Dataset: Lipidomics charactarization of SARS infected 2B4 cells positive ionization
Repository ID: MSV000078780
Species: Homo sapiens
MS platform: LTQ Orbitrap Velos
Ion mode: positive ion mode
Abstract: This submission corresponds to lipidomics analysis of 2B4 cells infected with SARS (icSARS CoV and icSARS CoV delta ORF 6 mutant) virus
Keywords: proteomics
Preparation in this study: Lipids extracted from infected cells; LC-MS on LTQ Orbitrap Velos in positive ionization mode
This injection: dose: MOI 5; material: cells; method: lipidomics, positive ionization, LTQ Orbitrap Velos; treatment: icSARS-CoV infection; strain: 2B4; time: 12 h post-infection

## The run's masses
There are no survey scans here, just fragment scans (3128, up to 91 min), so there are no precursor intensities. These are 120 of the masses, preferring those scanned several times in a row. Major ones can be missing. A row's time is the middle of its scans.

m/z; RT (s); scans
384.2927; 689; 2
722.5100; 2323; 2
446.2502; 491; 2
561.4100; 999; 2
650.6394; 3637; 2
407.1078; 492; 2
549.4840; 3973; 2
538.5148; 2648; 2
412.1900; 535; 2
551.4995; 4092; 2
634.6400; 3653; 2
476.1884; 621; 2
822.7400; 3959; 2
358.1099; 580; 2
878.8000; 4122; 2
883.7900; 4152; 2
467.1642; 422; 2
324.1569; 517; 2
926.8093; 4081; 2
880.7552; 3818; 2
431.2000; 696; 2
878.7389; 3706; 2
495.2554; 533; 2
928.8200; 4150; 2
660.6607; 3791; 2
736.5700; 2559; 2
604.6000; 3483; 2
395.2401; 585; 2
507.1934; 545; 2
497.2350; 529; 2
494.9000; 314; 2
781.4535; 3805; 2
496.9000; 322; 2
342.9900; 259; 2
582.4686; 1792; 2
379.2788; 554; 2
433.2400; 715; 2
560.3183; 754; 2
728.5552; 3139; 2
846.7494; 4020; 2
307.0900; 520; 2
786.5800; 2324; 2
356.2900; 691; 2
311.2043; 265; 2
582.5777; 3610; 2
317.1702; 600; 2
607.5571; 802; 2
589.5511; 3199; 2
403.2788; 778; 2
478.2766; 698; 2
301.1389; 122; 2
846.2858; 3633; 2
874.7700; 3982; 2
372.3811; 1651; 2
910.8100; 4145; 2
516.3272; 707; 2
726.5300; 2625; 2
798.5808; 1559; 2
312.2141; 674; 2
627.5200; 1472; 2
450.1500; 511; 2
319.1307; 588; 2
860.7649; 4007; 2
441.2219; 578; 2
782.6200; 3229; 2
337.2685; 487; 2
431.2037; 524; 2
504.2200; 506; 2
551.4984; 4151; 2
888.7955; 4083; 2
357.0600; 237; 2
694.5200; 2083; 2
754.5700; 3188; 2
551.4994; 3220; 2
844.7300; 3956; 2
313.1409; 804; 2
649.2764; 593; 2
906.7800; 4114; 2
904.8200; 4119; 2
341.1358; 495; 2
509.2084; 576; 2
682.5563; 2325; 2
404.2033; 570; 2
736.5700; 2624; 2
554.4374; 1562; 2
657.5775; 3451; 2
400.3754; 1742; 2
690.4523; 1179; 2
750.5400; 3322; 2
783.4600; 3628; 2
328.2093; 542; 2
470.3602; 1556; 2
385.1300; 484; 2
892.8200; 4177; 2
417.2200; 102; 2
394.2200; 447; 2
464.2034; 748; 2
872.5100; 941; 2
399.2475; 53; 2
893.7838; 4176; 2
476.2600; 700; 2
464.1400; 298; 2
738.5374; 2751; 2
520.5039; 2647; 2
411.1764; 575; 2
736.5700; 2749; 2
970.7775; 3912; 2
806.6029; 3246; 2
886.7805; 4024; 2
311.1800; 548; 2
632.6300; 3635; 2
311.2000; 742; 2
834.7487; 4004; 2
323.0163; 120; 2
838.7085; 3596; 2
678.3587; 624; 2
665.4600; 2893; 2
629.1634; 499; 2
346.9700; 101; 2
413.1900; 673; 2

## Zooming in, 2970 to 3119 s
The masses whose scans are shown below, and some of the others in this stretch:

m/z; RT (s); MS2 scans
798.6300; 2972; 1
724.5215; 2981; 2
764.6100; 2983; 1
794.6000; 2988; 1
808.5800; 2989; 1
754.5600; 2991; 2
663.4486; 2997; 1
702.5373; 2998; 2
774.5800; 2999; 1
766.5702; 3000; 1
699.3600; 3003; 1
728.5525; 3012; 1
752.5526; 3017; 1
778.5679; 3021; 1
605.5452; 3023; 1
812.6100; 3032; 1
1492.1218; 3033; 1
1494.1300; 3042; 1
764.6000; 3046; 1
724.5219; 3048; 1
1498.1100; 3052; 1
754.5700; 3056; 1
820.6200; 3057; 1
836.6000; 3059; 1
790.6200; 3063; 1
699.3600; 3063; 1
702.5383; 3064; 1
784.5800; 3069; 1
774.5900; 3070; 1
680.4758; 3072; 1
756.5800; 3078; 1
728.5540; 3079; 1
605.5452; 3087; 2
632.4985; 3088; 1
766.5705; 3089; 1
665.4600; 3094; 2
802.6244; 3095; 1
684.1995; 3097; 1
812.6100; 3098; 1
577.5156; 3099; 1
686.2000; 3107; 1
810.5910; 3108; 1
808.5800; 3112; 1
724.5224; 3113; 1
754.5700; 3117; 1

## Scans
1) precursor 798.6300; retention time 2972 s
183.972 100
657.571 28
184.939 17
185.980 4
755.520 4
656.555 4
Tentative composition C46H89NO7P+. This scan alone may not settle the call. Some main peaks are unassigned, so the spectrum may be mixed.

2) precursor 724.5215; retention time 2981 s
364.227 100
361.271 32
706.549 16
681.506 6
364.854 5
Tentative composition C41H75NO7P+.

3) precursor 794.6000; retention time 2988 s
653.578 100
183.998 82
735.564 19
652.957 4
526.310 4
Tentative composition C46H85NO7P+. This scan alone may not settle the call.

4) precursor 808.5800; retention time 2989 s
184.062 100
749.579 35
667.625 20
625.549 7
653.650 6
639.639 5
Tentative composition C46H83NO8P+. This scan alone may not settle the call.

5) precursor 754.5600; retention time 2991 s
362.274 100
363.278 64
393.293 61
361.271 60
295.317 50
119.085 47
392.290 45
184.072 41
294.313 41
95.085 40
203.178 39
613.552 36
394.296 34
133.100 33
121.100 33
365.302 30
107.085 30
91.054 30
Small ions: 133.100 C10H13+, 121.100 C9H13+, 119.085 C9H11+, 107.085 C8H11+, 95.085 C7H11+, 91.054 C7H7+. Commonly read as 91.054 (benzyl or tropylium), though other structures fit.

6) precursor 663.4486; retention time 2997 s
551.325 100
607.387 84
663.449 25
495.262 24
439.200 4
Tentatively Tris(2,4-di-tert-butylphenyl)phosphate, CC(C)(C)c1ccc(OP(=O)(Oc2ccc(C(C)(C)C)cc2C(C)(C)C)Oc2ccc(C(C)(C)C)cc2C(C)(C)C)c(C(C)(C)C)c1 (C42H63O4P, [M+H]+). Likely class: Organic phosphoric acids and derivatives.
Fragment ions:
- 663.449 C42H64O4P+ (precursor)
- 607.387 C38H56O4P+ (C4H8 lost)
- 551.325 C34H48O4P+
- 495.262 C30H40O4P+
Ranked candidates for C42H63O4P [M+H]+:
- 0.50 Tris(2,4-di-tert-butylphenyl)phosphate, CC(C)(C)c1ccc(OP(=O)(Oc2ccc(C(C)(C)C)cc2C(C)(C)C)Oc2ccc(C(C)(C)C)cc2C(C)(C)C)c(C(C)(C)C)c1
- 0.50 other

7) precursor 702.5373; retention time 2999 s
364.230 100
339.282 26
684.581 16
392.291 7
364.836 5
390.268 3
Tentative composition C39H77NO7P+.

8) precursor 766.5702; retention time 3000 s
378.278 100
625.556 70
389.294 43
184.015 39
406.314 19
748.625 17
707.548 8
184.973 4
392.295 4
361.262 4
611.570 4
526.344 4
Tentative composition C44H81NO7P+.
Fragment ions:
- 378.278 C26H36NO+
- 184.015 C7H7NO3P+

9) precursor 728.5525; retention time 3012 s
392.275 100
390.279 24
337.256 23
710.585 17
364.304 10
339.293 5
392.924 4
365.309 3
Tentative composition C41H79NO7P+. This scan alone may not settle the call.
Fragment ions:
- 392.275 C23H38NO4+

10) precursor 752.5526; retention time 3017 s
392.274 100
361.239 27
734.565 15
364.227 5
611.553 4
Tentative composition C43H79NO7P+.

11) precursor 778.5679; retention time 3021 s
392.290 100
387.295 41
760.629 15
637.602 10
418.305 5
Ion formula C45H81NO7P+; adduct and structure open.
Fragment ions:
- 418.305 C22H45NO4P+
- 392.290 C20H43NO4P+

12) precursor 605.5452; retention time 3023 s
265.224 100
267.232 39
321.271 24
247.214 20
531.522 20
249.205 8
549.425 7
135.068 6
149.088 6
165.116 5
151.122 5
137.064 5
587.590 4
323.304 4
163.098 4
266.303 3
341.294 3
Tentative composition C39H73O4+. This scan alone may not settle the call.

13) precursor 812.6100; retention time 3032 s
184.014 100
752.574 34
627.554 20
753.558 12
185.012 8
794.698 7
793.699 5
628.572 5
Tentatively the lipid PC 38:3 (C46H86NO8P, [M+H]+).
Fragment ions:
- 184.014 C7H7NO3P+

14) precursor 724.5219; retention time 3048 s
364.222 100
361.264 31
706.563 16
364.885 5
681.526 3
Tentative composition C41H75NO7P+. This scan alone may not settle the call.
Fragment ions:
- 364.222 C17H35NO5P+

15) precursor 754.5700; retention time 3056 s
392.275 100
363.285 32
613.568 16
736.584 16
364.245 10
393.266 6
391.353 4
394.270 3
Ion formula C43H81NO7P+; adduct and structure open. This scan alone may not settle the call.
Fragment ions:
- 392.275 C23H38NO4+
- 391.353 C26H47O2+
- 364.245 C21H34NO4+

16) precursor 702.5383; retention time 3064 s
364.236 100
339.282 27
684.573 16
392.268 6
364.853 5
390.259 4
Ion formula C39H77NO7P+; adduct and structure open.

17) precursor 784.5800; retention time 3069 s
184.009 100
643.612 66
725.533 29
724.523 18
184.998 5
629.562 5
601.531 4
Tentative composition C44H83NO8P+. This scan alone may not settle the call.
Fragment ions:
- 725.533 C41H76NO7P+•
- 724.523 C41H75NO7P+ (C3H8O lost)
- 184.998 C7H6O4P+

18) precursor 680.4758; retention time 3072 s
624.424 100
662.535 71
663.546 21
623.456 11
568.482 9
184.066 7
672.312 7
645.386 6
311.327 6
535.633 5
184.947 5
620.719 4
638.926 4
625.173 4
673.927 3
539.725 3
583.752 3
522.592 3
Tentative composition C42H67NO4P+. Another ion of the same compound would help confirm this.
Fragment ions:
- 624.424 C39H61O4P+•
- 623.456 C40H64O3P+ (C2H3NO lost)

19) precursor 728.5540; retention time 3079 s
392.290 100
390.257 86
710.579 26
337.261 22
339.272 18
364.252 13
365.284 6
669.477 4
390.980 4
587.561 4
Tentative composition C41H79NO7P+.

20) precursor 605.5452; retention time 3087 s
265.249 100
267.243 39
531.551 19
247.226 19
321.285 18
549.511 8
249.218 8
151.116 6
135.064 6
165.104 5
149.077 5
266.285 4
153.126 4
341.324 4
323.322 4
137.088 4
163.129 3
Ion formula C39H73O4+; adduct and structure open. This scan alone may not settle the call.

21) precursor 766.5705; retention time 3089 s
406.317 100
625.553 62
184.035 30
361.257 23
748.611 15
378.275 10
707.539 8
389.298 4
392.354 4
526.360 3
Tentative composition C44H81NO7P+. This scan alone may not settle the call.
Fragment ions:
- 625.553 C42H73O3+
- 378.275 C19H41NO4P+
- 184.035 C4H11NO5P+

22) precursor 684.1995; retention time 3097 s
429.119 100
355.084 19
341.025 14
Reads as siloxane background ion. This scan alone may not settle the call.

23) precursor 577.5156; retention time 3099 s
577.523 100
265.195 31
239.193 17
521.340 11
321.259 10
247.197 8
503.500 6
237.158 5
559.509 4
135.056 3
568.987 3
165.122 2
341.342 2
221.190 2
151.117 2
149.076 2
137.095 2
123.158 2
Small ions: 165.122 C6H17N2O3+, 137.095 C9H13O+.

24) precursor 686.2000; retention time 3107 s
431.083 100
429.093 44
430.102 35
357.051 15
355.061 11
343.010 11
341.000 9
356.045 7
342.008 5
Reads as siloxane background ion. This scan alone may not settle the call.

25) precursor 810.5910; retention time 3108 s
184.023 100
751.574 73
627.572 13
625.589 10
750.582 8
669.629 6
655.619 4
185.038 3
Tentative composition C46H85NO8P+. This scan alone may not settle the call.
Fragment ions:
- 625.589 C43H77O2+
- 184.023 C7H6NO5+

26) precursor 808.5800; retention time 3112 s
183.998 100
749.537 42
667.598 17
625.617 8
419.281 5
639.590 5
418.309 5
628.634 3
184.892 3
Tentative composition C46H83NO8P+. Some main peaks are unassigned, so the spectrum may be mixed.

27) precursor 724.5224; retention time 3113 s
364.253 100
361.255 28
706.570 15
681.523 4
Tentative composition C41H75NO7P+.

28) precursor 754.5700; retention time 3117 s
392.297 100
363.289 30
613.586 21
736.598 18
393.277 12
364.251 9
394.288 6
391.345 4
Ion formula C43H81NO7P+; adduct and structure open.

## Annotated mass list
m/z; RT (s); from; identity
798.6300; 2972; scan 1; tentatively C46H89NO7P+ (the spectrum may be mixed)
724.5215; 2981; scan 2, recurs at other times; tentatively C41H75NO7P+ (perhaps background, or a peak's tail)
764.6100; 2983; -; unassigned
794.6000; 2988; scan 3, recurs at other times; tentatively C46H85NO7P+ (perhaps background, or a peak's tail)
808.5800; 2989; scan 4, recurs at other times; tentatively C46H83NO8P+ (perhaps background, or a peak's tail)
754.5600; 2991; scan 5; unassigned
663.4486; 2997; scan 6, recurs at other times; tentatively Tris(2,4-di-tert-butylphenyl)phosphate, C42H63O4P [M+H]+, usually a lab contaminant (perhaps background, or a peak's tail)
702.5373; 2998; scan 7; tentatively C39H77NO7P+
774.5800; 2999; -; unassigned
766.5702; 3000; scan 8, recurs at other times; tentatively C44H81NO7P+ (perhaps background, or a peak's tail)
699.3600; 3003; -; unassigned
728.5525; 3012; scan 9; tentatively C41H79NO7P+
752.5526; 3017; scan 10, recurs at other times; tentatively C43H79NO7P+ (perhaps background, or a peak's tail)
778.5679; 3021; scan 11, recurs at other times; C45H81NO7P+ (perhaps background, or a peak's tail)
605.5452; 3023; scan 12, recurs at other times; tentatively C39H73O4+ (perhaps background, or a peak's tail)
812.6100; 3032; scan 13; tentatively PC 38:3, C46H86NO8P [M+H]+
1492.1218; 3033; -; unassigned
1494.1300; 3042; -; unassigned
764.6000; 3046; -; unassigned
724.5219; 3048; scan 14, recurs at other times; tentatively C41H75NO7P+ (perhaps background, or a peak's tail)
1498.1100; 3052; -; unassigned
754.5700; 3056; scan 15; probably C43H81NO7P+
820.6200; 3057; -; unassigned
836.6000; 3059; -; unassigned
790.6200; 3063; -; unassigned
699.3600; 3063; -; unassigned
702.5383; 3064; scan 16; C39H77NO7P+
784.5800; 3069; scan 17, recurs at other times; tentatively C44H83NO8P+ (perhaps background, or a peak's tail)
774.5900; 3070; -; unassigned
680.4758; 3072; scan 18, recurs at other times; tentatively C42H67NO4P+ (perhaps background, or a peak's tail)
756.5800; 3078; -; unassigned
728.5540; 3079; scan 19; tentatively C41H79NO7P+
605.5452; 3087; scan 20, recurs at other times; probably C39H73O4+ (perhaps background, or a peak's tail)
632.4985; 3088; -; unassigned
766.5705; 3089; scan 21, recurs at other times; tentatively C44H81NO7P+ (perhaps background, or a peak's tail)
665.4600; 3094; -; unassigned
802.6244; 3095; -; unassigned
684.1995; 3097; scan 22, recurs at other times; probably a siloxane background ion (perhaps background, or a peak's tail)
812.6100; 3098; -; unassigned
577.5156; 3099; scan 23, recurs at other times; unassigned (perhaps background, or a peak's tail)
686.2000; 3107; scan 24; probably a siloxane background ion
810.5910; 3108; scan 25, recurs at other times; tentatively C46H85NO8P+ (perhaps background, or a peak's tail)
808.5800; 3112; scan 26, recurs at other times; tentatively C46H83NO8P+ (the spectrum may be mixed) (perhaps background, or a peak's tail)
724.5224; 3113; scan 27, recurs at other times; tentatively C41H75NO7P+ (perhaps background, or a peak's tail)
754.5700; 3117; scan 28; probably C43H81NO7P+